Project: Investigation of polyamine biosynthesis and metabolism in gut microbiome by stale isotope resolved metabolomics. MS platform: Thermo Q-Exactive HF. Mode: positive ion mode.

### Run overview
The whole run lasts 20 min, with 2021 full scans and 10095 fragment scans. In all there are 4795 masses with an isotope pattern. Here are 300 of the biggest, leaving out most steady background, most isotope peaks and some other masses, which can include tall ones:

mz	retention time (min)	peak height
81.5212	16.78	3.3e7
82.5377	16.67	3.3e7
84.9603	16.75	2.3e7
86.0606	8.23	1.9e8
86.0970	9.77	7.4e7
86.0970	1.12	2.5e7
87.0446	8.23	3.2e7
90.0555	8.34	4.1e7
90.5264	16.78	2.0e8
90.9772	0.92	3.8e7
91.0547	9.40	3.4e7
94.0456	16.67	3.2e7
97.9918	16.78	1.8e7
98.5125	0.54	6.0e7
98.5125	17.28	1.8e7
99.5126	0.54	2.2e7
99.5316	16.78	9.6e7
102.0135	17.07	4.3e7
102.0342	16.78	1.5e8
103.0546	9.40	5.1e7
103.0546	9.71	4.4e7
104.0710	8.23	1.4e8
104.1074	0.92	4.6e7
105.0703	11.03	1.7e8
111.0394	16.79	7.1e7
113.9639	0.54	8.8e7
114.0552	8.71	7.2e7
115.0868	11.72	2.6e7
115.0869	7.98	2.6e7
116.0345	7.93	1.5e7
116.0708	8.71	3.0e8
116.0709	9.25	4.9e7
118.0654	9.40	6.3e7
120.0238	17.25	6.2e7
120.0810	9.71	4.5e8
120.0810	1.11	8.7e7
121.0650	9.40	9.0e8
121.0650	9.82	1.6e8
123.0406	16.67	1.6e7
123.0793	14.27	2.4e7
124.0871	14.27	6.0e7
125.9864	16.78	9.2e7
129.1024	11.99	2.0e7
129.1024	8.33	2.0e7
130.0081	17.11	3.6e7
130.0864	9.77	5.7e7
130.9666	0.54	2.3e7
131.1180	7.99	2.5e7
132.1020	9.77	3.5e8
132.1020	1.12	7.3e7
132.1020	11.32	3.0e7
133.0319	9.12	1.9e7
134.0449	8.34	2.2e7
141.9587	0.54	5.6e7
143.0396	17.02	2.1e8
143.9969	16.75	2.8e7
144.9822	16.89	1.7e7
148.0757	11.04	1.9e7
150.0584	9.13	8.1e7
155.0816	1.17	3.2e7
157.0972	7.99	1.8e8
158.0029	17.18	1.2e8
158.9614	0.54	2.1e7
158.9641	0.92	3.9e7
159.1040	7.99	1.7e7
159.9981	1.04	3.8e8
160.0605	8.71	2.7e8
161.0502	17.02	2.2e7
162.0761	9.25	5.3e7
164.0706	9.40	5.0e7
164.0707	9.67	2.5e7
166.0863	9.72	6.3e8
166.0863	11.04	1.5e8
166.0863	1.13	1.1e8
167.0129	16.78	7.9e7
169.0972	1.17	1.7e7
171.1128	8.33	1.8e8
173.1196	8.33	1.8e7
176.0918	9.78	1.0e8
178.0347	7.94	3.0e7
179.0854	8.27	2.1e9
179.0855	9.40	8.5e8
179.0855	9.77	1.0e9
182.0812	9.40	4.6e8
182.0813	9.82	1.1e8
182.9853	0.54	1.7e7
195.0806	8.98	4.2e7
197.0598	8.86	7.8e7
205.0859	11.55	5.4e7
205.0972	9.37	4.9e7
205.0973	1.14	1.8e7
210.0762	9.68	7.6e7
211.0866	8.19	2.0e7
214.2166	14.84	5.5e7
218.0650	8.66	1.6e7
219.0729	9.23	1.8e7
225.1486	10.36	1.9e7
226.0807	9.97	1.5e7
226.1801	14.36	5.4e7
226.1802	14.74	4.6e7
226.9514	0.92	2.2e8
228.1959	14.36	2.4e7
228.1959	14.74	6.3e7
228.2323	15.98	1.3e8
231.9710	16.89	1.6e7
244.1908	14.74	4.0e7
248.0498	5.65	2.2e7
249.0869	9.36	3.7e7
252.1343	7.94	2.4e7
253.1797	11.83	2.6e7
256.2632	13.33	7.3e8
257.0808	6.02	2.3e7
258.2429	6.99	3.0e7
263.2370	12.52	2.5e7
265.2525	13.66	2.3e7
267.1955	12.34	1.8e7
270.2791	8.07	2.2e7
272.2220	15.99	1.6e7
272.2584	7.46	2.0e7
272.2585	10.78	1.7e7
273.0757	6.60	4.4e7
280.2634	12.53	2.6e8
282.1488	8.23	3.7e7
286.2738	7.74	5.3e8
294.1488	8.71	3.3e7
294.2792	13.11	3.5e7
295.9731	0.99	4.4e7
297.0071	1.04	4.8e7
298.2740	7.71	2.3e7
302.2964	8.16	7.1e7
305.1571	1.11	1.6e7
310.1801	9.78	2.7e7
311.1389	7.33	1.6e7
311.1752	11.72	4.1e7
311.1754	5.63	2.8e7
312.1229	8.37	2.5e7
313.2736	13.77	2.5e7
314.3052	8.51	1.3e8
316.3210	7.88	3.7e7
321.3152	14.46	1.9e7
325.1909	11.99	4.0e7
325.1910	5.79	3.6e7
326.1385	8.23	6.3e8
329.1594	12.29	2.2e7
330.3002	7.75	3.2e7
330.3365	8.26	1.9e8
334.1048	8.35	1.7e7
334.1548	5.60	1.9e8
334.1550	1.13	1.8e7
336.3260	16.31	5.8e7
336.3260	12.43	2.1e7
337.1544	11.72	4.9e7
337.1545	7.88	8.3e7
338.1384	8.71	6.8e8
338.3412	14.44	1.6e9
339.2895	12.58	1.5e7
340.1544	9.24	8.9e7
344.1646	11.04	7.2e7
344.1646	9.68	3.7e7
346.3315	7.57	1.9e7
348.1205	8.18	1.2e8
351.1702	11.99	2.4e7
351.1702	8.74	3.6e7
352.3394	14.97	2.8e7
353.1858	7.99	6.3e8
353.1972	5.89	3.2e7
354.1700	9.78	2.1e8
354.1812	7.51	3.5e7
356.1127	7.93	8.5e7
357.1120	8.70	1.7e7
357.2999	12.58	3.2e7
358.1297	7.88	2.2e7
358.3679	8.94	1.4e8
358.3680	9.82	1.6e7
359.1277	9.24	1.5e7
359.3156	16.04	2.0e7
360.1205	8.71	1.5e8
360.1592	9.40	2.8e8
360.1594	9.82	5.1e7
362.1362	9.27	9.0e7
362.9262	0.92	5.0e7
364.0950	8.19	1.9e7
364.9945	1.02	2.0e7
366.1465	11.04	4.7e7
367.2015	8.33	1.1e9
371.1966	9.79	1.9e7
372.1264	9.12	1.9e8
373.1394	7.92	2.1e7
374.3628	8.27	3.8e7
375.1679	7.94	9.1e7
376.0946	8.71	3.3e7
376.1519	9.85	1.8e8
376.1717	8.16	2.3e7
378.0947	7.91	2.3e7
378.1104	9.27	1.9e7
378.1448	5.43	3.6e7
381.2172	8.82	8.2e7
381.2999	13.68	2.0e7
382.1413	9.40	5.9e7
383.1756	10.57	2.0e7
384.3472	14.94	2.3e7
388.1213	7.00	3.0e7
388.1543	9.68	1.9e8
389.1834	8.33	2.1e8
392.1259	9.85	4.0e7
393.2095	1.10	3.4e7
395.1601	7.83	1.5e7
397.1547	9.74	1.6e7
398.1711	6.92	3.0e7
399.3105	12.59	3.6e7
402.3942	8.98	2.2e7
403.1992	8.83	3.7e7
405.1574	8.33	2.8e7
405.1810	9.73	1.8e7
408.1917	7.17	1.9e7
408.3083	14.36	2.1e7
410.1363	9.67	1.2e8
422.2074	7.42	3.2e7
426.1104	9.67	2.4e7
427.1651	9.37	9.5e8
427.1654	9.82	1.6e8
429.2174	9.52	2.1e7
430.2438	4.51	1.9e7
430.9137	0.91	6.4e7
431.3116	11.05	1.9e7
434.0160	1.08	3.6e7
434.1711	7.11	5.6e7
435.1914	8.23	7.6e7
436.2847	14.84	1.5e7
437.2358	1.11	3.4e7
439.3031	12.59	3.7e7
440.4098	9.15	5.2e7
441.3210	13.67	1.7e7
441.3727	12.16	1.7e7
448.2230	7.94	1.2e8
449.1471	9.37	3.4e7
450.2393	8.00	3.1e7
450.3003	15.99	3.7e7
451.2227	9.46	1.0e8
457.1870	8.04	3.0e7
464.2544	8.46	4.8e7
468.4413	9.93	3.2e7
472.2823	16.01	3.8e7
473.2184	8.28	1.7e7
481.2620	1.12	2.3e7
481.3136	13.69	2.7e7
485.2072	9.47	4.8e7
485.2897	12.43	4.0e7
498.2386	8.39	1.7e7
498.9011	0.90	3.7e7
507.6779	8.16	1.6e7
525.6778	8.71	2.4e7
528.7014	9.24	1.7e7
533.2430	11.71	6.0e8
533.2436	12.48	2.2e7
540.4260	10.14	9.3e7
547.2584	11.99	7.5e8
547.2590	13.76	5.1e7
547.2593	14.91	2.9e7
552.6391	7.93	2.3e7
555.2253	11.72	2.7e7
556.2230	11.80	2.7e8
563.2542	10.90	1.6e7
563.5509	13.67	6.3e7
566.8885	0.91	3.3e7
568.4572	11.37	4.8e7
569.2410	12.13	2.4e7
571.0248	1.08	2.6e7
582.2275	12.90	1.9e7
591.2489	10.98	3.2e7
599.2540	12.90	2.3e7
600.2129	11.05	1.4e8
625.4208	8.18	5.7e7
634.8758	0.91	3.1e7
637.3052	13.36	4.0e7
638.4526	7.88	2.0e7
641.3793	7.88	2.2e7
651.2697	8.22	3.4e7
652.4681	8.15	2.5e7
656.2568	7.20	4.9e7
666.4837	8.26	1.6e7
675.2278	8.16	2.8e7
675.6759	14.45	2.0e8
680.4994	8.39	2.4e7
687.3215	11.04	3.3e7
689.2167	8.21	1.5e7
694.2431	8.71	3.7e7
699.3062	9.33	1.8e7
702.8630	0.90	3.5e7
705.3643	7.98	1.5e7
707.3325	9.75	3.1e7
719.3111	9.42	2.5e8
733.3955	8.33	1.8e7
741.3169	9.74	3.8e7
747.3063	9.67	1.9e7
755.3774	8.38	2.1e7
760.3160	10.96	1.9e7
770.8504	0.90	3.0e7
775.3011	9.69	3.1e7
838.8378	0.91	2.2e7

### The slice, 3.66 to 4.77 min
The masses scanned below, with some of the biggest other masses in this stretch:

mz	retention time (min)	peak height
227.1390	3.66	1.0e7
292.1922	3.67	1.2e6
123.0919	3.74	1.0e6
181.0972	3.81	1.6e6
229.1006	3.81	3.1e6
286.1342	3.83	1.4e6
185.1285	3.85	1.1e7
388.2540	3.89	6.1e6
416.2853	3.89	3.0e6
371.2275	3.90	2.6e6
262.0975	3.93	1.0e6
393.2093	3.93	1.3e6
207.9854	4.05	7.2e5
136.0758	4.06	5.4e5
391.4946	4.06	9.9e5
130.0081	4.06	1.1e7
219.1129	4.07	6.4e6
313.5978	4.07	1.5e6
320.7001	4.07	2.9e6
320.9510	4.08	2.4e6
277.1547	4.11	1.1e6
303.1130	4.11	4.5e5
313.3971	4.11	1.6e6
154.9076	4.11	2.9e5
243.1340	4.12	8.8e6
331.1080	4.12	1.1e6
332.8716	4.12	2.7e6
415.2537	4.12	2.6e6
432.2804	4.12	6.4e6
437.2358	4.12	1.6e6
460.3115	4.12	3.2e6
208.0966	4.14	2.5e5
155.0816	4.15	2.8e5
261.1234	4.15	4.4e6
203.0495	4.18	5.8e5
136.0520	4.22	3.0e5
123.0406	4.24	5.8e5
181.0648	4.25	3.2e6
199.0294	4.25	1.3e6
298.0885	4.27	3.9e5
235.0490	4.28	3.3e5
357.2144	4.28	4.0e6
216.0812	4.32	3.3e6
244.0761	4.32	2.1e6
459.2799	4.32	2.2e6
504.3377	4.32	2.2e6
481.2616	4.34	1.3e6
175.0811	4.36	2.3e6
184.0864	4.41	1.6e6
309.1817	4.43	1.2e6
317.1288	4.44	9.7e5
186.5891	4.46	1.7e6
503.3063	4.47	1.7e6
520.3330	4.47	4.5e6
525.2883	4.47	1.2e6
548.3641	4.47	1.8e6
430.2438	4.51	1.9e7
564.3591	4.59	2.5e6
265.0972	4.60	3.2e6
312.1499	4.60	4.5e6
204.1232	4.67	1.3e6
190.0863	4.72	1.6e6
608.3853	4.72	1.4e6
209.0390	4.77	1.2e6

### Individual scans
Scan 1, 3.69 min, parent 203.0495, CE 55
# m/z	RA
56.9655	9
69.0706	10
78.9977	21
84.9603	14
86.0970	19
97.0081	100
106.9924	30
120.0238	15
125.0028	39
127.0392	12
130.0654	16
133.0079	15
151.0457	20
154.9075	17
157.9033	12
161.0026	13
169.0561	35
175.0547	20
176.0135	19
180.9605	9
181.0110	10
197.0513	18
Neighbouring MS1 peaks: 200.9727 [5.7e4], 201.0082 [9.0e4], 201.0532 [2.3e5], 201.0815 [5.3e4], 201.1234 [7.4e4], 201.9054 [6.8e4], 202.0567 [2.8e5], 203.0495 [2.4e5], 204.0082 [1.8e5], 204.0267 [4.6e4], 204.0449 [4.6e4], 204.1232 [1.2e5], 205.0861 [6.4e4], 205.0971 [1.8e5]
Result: Mass differences fit CO to 175.0547, C3H6 to 161.0026, C6H6 to 125.0028. Low-mass fragments fit 130.0654 C9H8N+, 127.0392 C6H7O3+, 69.0706 C5H9+. Often a marker: 130.0654 (indole methylene); isomers are possible.

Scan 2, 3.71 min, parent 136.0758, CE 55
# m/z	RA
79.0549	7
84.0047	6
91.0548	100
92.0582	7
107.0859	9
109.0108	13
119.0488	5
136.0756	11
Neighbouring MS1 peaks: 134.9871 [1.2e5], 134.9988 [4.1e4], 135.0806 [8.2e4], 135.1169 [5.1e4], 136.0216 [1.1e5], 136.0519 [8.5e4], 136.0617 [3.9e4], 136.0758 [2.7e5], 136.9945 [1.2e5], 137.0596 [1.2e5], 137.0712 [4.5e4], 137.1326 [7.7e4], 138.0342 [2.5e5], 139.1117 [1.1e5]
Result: Ion formula C8H10NO+; adduct and structure open. A better scan would help confirm this. (p = 0.98).
Peak assignments: 79.0549 = C6H7+ loss of C2H3NO; 91.0548 = C7H7+ loss of CH3NO; 119.0488 = C8H7O+ loss of NH3; 136.0756 = C8H10NO+ (precursor)

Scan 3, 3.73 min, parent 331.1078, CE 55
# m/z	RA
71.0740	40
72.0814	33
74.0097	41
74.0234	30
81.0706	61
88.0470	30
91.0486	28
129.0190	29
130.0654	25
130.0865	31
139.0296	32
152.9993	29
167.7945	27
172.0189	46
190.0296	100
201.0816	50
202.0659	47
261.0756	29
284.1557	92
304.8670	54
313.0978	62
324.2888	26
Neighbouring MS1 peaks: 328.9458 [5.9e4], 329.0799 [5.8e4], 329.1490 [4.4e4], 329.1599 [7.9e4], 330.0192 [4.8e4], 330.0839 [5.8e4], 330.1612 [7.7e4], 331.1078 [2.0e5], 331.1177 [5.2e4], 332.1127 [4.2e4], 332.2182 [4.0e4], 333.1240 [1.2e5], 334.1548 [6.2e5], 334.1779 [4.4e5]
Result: Mass differences fit H2O to 313.0978, C5H7NO3 to 202.0659. Low-mass fragments fit 130.0865 C6H12NO2+, 130.0654 C9H8N+, 129.0190 C5H5O4+, 81.0706 C6H9+, 72.0814 C4H10N+. Often a marker: 130.0654 (indole methylene); isomers are possible.

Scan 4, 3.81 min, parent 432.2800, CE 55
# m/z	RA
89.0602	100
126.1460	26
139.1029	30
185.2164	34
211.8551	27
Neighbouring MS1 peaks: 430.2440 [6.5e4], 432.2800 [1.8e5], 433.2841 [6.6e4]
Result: Tentative composition C18H42NO10+. A better scan would help confirm this. Some main peaks are unassigned, so the spectrum may be mixed.

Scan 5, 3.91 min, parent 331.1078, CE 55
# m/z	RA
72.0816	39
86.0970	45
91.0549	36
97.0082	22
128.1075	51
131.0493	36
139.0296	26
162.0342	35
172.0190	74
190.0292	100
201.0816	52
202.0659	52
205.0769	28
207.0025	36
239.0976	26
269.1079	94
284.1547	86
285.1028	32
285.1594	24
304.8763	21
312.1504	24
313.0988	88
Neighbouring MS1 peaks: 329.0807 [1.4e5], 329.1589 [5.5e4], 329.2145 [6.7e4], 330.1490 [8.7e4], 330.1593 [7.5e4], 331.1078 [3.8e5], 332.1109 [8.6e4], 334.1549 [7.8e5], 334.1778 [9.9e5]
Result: Formula C20H14N2O3 ([M+H]+), rings plus double bonds: 15. No structure assigned.
Peak assignments: 91.0549 = C7H7+; 131.0493 = C9H7O+; 202.0659 = C15H8N+ loss of C5H7NO3; 205.0769 = C14H9N2+ loss of C6H6O3; 269.1079 = C19H13N2+ loss of CH2O3; 285.1028 = C19H13N2O+ loss of CH2O2; 313.0988 = C20H13N2O2+ loss of H2O

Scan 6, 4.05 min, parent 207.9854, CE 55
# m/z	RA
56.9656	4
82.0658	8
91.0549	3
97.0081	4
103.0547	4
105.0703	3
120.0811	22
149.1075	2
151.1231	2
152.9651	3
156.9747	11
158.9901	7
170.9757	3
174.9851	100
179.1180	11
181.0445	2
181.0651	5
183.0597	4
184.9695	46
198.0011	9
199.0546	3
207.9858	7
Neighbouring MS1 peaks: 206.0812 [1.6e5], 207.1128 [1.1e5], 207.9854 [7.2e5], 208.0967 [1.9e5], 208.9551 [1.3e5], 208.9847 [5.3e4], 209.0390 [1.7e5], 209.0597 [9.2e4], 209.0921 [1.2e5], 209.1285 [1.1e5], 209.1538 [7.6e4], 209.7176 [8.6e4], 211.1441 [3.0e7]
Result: Reads as inorganic or metal-containing ion. (p = 0.80)

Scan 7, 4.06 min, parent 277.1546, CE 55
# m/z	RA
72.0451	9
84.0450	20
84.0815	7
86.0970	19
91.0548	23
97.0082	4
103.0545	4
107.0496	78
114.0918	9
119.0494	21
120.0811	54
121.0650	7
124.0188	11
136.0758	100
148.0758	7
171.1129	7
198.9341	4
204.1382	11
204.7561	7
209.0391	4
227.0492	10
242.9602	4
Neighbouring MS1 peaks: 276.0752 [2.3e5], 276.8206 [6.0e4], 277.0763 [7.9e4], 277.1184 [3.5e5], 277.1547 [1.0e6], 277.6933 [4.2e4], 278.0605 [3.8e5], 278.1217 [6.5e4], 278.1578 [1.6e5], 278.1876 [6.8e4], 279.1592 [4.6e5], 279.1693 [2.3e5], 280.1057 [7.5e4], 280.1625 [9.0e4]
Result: Likely Cyclo(Tyr-Leu), CC(C)CC1NC(=O)C(Cc2ccc(O)cc2)NC1=O or a close isomer (C15H20N2O3, [M+H]+). (p = 0.76). Class: Carboxylic acids and derivatives.
Peak assignments: 72.0451 = C3H6NO+; 84.0450 = C4H6NO+ loss of C11H15NO2; 84.0815 = C5H10N+ loss of C10H11NO3; 86.0970 = C5H12N+ loss of C10H9NO3; 91.0548 = C7H7+ loss of C8H14N2O3; 107.0496 = C7H7O+ loss of C8H14N2O2; 114.0918 = C6H12NO+ loss of C9H9NO2; 119.0494 = C8H7O+ loss of C7H14N2O2; 120.0811 = C8H10N+ loss of C7H11NO3; 121.0650 = C8H9O+ loss of C7H12N2O2; 136.0758 = C8H10NO+ loss of C7H11NO2; 148.0758 = C9H10NO+ loss of C6H11NO2; 171.1129 = C8H15N2O2+ loss of C7H6O; 204.1382 = C13H18NO+ loss of C2H3NO2

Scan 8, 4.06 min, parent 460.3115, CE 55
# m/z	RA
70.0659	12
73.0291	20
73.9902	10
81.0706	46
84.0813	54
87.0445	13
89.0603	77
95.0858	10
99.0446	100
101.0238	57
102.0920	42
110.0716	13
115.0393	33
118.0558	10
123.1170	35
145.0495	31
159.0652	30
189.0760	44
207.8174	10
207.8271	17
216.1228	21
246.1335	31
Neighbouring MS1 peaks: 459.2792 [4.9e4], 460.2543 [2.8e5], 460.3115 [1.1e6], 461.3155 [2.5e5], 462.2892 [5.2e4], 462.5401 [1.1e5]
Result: Ion formula C20H46NO10+; adduct and structure open. (p = 0.97). Class: Organooxygen compounds. A better scan would help confirm this.
Peak assignments: 73.0291 = C3H5O2+; 81.0706 = C6H9+; 87.0445 = C4H7O2+; 89.0603 = C4H9O2+; 95.0858 = C7H11+; 99.0446 = C5H7O2+; 101.0238 = C4H5O3+; 115.0393 = C5H7O3+; 123.1170 = C9H15+; 145.0495 = C6H9O4+; 159.0652 = C7H11O4+; 189.0760 = C8H13O5+

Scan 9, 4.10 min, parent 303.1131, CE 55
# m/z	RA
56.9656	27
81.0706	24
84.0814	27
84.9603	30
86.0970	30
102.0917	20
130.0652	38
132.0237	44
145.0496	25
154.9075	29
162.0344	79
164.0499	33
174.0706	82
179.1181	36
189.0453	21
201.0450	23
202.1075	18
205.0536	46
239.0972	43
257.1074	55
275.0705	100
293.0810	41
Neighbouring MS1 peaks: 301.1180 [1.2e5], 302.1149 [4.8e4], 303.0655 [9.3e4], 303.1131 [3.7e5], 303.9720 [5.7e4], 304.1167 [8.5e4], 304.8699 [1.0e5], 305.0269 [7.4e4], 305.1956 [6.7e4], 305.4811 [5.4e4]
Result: Mass differences fit CH2O2 + H2O to 239.0972, C5H7NO3 to 174.0706. Low-mass fragments fit 102.0917 C5H12NO+, 86.0970 C5H12N+, 84.0814 C5H10N+, 81.0706 C6H9+. Often a marker: 86.0970 (leucine or isoleucine immonium), 84.0814 (lysine or pipecolate immonium); isomers are possible.

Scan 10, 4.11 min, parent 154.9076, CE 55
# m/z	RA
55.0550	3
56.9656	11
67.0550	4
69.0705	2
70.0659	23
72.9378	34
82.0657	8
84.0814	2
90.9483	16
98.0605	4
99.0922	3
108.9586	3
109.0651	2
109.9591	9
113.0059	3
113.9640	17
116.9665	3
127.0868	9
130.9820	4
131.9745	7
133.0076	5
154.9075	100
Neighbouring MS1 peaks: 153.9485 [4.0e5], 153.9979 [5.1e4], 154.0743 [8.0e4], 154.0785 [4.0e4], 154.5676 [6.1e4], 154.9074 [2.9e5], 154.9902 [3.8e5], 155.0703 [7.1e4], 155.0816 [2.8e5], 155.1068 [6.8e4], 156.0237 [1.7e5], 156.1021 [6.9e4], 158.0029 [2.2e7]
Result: Unknown. The spectrum may be mixed.

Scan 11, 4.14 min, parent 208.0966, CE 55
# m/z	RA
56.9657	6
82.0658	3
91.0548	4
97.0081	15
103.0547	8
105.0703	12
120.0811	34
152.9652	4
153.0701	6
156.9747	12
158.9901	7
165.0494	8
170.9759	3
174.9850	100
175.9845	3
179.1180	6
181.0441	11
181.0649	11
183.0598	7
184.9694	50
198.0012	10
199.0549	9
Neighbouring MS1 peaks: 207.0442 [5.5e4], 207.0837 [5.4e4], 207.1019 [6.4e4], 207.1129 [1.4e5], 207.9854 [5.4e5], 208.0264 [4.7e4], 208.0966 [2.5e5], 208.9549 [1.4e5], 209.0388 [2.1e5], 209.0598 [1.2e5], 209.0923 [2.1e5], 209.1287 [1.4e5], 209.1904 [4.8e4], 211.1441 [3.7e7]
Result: Ion C11H14NO3+, likely [M+H]+ of C11H13NO3; structure open. Some main peaks are unassigned, so the spectrum may be mixed. The spectrum may be mixed.

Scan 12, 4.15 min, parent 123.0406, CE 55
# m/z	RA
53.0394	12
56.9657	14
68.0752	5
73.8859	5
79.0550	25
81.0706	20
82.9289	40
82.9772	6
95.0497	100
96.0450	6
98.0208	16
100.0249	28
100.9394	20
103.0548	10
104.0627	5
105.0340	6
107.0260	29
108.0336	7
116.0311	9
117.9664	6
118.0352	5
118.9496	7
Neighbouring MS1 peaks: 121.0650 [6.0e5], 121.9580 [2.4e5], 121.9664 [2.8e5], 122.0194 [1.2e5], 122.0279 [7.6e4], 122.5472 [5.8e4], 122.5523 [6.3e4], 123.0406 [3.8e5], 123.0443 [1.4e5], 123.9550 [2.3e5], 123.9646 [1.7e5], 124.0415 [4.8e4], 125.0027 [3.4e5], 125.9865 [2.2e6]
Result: No annotation.

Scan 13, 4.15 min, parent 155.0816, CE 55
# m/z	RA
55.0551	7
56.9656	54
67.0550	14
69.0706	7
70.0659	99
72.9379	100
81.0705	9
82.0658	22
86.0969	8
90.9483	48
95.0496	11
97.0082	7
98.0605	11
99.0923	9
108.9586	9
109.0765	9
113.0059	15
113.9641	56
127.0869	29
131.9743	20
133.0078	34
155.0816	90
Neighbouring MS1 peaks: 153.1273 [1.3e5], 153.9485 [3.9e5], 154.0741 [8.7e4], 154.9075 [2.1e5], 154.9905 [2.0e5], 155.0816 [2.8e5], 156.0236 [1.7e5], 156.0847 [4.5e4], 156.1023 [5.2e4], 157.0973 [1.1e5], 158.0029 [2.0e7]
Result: Tentative composition C7H11N2O2+. The spectrum may be mixed.

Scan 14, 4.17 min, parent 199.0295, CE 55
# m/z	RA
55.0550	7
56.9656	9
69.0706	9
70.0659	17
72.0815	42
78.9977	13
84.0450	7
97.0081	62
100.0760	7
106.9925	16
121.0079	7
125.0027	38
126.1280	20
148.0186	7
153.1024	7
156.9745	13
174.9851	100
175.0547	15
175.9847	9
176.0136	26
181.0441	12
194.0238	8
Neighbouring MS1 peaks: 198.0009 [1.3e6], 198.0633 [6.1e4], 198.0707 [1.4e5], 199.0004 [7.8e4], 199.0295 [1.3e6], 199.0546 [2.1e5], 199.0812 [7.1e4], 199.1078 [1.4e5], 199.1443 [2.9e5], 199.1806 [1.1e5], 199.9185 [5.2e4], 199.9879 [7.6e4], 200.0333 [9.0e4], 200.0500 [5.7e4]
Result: Low-mass fragments fit 84.0450 C4H6NO+.

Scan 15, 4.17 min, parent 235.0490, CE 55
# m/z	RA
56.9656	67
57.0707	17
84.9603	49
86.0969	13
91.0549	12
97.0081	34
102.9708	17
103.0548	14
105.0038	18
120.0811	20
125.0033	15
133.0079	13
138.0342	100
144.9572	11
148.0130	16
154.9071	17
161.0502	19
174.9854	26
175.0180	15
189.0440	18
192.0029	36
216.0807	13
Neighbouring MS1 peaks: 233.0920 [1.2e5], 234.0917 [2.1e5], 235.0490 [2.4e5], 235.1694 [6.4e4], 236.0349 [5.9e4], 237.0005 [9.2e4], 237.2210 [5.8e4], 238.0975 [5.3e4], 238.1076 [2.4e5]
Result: Mass differences fit CH2O2 to 189.0440, C2H2O3 to 161.0502. Low-mass fragments fit 103.0548 C8H7+, 86.0969 C5H12N+.

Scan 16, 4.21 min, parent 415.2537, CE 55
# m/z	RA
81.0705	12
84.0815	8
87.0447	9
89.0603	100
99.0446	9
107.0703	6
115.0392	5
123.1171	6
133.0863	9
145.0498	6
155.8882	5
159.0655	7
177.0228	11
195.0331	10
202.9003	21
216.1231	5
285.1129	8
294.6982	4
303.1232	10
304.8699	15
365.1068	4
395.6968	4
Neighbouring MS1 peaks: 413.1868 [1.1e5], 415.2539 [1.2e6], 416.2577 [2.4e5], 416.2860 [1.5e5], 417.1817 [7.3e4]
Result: [M+H]+ of C18H38O10; best candidate, uncertain: Nonaethylene glycol, OCCOCCOCCOCCOCCOCCOCCOCCOCCO. (p = 0.59). Class: Organooxygen compounds.
Candidates for C18H38O10 [M+H]+, with the chance of each: Nonaethylene glycol, OCCOCCOCCOCCOCCOCCOCCOCCOCCO (0.59); none of these (0.41)
Peak assignments: 81.0705 = C6H9+; 87.0447 = C4H7O2+; 89.0603 = C4H9O2+; 99.0446 = C5H7O2+; 107.0703 = C4H11O3+; 115.0392 = C5H7O3+; 123.1171 = C9H15+; 133.0863 = C6H13O3+; 145.0498 = C6H9O4+; 159.0655 = C7H11O4+

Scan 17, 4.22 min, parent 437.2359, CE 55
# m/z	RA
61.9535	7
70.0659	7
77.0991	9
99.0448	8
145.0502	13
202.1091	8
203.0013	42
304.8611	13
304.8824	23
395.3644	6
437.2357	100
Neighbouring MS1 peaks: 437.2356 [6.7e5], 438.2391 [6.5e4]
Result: Elutes with scan 16, and the two masses fit one molecule, C18H38O10, as [M+H]+ there and [M+Na]+ here. Going by this scan only: Low-mass fragments fit 145.0502 C6H9O4+, 99.0448 C5H7O2+, 70.0659 C4H8N+. Often a marker: 70.0659 (proline immonium); isomers are possible.

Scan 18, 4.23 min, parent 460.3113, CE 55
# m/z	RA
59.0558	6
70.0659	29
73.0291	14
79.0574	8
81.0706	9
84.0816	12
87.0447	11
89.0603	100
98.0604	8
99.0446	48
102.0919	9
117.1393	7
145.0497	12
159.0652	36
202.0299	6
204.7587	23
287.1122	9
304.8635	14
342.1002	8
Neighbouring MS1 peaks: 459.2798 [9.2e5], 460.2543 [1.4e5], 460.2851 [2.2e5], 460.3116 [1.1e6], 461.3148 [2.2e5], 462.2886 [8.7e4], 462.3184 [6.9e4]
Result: Ion formula C20H46NO10+; adduct and structure open. (p = 0.97). Class: Organooxygen compounds. A better scan would help confirm this.
Peak assignments: 73.0291 = C3H5O2+; 81.0706 = C6H9+; 87.0447 = C4H7O2+; 89.0603 = C4H9O2+; 99.0446 = C5H7O2+; 145.0497 = C6H9O4+; 159.0652 = C7H11O4+

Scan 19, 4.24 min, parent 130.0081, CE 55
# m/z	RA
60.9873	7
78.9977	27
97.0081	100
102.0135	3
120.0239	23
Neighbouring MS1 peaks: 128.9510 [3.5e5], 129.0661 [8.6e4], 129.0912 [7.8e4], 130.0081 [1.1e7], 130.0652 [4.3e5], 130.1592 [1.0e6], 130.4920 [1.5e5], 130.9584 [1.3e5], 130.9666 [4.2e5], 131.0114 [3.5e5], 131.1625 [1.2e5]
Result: Probably not a sample metabolite as such: aluminium adduct ion, AlC3H5NO3+. (p = 0.52)

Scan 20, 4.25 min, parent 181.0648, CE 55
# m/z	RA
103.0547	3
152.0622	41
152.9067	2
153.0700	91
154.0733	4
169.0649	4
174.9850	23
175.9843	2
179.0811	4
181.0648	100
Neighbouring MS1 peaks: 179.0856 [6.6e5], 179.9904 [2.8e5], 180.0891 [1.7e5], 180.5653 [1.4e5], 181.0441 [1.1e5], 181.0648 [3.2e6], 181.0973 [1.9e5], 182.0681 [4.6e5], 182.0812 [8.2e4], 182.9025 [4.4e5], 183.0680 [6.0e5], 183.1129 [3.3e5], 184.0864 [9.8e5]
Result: Ion C13H9O+, likely [M+H]+ of C13H8O; structure open. (p = 0.83).
Candidates for C13H8O [M+H]+, with the chance of each: Fluorenone, O=C1c2ccccc2-c2ccccc21 (0.43); Phenalen-1-one, O=C1C=Cc2cccc3cccc1c23 (0.06); none of these (0.51)
Peak assignments: 152.0622 = C12H8+•; 153.0700 = C12H9+ loss of CO; 181.0648 = C13H9O+ (precursor)

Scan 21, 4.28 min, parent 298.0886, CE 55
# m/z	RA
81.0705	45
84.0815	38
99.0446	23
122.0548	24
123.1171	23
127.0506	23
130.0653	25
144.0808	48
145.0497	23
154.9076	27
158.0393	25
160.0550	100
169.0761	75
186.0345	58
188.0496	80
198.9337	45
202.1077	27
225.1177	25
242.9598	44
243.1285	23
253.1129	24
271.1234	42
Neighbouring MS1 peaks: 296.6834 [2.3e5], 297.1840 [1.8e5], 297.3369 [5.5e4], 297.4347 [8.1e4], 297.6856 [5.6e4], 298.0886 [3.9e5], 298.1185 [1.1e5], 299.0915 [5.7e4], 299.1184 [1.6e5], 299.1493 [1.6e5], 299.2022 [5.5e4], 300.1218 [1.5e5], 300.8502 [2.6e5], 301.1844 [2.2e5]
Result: Low-mass fragments fit 130.0653 C9H8N+, 99.0446 C5H7O2+, 84.0815 C5H10N+, 81.0705 C6H9+. Often a marker: 130.0653 (indole methylene), 84.0815 (lysine or pipecolate immonium); isomers are possible.

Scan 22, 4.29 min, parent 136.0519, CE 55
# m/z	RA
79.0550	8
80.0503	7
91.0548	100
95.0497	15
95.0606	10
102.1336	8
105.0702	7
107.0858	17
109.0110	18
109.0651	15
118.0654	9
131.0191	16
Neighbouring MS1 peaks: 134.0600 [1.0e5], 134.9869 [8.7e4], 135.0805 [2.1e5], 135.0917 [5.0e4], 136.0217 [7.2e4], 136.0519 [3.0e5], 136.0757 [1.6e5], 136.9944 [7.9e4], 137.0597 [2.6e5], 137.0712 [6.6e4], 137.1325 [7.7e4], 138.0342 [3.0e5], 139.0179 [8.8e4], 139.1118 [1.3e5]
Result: Low-mass fragments fit 95.0497 C6H7O+, 91.0548 C7H7+, 80.0503 C5H6N+, 79.0550 C6H7+. Often a marker: 91.0548 (benzyl or tropylium); isomers are possible.

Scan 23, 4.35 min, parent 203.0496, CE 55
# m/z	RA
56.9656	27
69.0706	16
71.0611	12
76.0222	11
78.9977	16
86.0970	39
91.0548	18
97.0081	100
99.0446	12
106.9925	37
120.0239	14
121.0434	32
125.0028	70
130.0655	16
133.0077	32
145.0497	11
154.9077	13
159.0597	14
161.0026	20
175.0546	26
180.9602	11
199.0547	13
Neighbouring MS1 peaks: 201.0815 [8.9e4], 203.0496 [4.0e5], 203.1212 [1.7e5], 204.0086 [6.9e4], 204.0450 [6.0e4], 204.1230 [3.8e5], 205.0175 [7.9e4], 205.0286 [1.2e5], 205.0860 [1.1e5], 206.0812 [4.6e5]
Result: Mass differences fit CO to 175.0546, C3H6 to 161.0026, CO2 to 159.0597, C6H6 to 125.0028. Low-mass fragments fit 130.0655 C9H8N+, 99.0446 C5H7O2+, 71.0611 C3H7N2+, 69.0706 C5H9+. Often a marker: 130.0655 (indole methylene); isomers are possible.

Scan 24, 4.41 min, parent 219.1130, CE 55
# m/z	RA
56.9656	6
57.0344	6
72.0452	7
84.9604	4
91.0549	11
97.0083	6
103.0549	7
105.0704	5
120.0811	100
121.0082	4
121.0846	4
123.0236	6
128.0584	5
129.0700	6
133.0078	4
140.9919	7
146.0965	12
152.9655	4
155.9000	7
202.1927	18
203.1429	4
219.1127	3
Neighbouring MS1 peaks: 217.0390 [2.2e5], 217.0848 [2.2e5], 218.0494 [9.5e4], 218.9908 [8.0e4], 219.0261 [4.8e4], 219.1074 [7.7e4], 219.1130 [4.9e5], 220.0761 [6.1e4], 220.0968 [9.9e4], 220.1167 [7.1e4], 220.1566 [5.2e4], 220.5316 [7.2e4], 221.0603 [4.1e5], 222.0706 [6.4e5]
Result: Ion C12H15N2O2+, likely [M+H]+ of C12H14N2O2; structure open. (p = 0.90). Class: Carboxylic acids and derivatives.
Candidates for C12H14N2O2 [M+H]+, with the chance of each: Cyclo(L-Phe-Ala), CC1NC(=O)C(Cc2ccccc2)NC1=O (0.45); none of these (0.55)
Peak assignments: 57.0344 = C3H5O+ loss of C9H10N2O; 72.0452 = C3H6NO+ loss of C9H9NO; 91.0549 = C7H7+ loss of C5H8N2O2; 103.0549 = C8H7+ loss of C4H8N2O2; 105.0704 = C8H9+ loss of C4H6N2O2; 120.0811 = C8H10N+ loss of C4H5NO2; 129.0700 = C10H9+ loss of C2H6N2O2; 146.0965 = C10H12N+ loss of C2H3NO2; 219.1127 = C12H15N2O2+ (precursor)

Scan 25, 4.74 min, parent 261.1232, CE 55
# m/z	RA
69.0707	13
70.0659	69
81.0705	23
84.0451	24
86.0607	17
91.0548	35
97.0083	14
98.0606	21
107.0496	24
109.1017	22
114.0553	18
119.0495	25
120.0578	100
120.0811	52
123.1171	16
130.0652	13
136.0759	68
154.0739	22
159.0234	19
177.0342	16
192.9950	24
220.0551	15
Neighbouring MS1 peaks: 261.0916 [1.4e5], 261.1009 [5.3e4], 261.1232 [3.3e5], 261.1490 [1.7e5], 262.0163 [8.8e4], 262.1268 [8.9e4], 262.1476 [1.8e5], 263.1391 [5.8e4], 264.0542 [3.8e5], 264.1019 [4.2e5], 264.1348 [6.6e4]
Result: cyclo(tyrosyl-prolyl), O=C1NC(Cc2ccc(O)cc2)C(=O)N2CCCC12 or a close isomer (C14H16N2O3, [M+H]+). (p = 0.92). Class: Carboxylic acids and derivatives.
Candidates for C14H16N2O3 [M+H]+, with the chance of each: cyclo(tyrosyl-prolyl), O=C1NC(Cc2ccc(O)cc2)C(=O)N2CCCC12 (0.33); none of these (0.67)
Peak assignments: 69.0707 = C5H9+ loss of C9H8N2O3; 70.0659 = C4H8N+ loss of C10H9NO3; 81.0705 = C6H9+ loss of C8H8N2O3; 84.0451 = C4H6NO+ loss of C10H11NO2; 86.0607 = C4H8NO+ loss of C10H9NO2; 91.0548 = C7H7+ loss of C7H10N2O3; 98.0606 = C5H8NO+ loss of C9H9NO2; 107.0496 = C7H7O+ loss of C7H10N2O2; 109.1017 = C8H13+ loss of C6H4N2O3; 114.0553 = C5H8NO2+ loss of C9H9NO; 119.0495 = C8H7O+ loss of C6H10N2O2; 120.0578 = C8H8O+•; 120.0811 = C8H10N+ loss of C6H7NO3; 130.0652 = C9H8N+ loss of C5H9NO3; 136.0759 = C8H10NO+ loss of C6H7NO2; 154.0739 = C7H10N2O2+•

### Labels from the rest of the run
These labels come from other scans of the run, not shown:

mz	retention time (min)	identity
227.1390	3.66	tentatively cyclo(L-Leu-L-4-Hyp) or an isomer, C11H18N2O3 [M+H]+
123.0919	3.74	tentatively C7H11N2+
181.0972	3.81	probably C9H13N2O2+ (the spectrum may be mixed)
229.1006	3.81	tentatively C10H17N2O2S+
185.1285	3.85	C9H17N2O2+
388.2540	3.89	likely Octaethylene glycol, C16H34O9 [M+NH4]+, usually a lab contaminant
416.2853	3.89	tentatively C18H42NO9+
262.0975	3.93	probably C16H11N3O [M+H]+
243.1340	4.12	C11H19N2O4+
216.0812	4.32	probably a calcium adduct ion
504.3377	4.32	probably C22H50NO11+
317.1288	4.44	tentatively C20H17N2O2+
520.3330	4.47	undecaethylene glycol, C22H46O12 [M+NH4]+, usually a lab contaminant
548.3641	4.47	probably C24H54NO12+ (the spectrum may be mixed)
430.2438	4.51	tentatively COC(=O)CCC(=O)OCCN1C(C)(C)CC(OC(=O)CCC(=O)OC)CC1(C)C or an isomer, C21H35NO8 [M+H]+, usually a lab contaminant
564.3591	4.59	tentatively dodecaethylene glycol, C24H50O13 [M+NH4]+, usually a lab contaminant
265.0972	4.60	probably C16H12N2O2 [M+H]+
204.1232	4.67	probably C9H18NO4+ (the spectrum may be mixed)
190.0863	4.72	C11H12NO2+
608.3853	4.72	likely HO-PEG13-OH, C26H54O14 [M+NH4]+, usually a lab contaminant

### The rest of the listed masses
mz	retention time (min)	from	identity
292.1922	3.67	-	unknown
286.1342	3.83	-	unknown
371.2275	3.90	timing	probably [M+H]+ of the molecule that gives 388.2540 (likely Octaethylene glycol), usually a lab contaminant
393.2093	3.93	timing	probably [M+Na]+ of the molecule that gives 388.2540 (likely Octaethylene glycol), usually a lab contaminant
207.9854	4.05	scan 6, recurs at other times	probably an inorganic or metal-containing ion (perhaps background, or a peak's tail)
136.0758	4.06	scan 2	probably C8H10NO+
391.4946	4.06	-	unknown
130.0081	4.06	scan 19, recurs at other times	probably an aluminium adduct ion (perhaps background, or a peak's tail)
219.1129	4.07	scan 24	probably C12H14N2O2 [M+H]+
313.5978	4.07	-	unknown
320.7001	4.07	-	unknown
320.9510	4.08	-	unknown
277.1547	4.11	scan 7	likely Cyclo(Tyr-Leu) or an isomer, C15H20N2O3 [M+H]+
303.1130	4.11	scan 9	unknown
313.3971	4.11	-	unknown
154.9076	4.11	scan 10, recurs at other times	unknown (perhaps background, or a peak's tail)
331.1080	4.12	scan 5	probably C20H14N2O3 [M+H]+
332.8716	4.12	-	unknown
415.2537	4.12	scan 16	tentatively Nonaethylene glycol, C18H38O10 [M+H]+, usually a lab contaminant
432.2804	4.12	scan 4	tentatively C18H42NO10+ (the spectrum may be mixed)
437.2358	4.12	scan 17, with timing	probably [M+Na]+ of the molecule that gives 415.2537 (tentatively Nonaethylene glycol), usually a lab contaminant
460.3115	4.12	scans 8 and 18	probably C20H46NO10+
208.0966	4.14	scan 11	probably C11H13NO3 [M+H]+ (the spectrum may be mixed)
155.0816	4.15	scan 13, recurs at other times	tentatively C7H11N2O2+ (the spectrum may be mixed) (perhaps background, or a peak's tail)
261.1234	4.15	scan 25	cyclo(tyrosyl-prolyl) or an isomer, C14H16N2O3 [M+H]+
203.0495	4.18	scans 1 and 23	unknown
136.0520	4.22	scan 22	unknown
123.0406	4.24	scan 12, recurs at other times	unknown (perhaps background, or a peak's tail)
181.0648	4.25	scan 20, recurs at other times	probably C13H8O [M+H]+ (perhaps background, or a peak's tail)
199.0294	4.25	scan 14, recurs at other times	unknown (perhaps background, or a peak's tail)
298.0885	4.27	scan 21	unknown
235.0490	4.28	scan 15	unknown
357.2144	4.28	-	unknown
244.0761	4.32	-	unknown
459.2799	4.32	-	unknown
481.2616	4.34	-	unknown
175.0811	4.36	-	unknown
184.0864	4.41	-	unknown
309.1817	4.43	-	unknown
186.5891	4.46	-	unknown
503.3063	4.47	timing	probably [M+H]+ of the molecule that gives 520.3330 (undecaethylene glycol), usually a lab contaminant
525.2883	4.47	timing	probably [M+Na]+ of the molecule that gives 520.3330 (undecaethylene glycol), usually a lab contaminant
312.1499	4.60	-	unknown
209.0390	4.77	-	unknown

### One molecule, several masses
- At 3.89 min, 3 masses probably come from one molecule, likely Octaethylene glycol (C16H34O9), usually a lab contaminant: 388.2540 [M+NH4]+, 371.2275 [M+H]+ and 393.2093 [M+Na]+.
- At 4.12 min, 2 masses probably come from one molecule, tentatively Nonaethylene glycol (C18H38O10), usually a lab contaminant: 415.2537 [M+H]+ and 437.2358 [M+Na]+.
- At 4.47 min, 3 masses probably come from one molecule, undecaethylene glycol (C22H46O12), usually a lab contaminant: 520.3330 [M+NH4]+, 503.3063 [M+H]+ and 525.2883 [M+Na]+.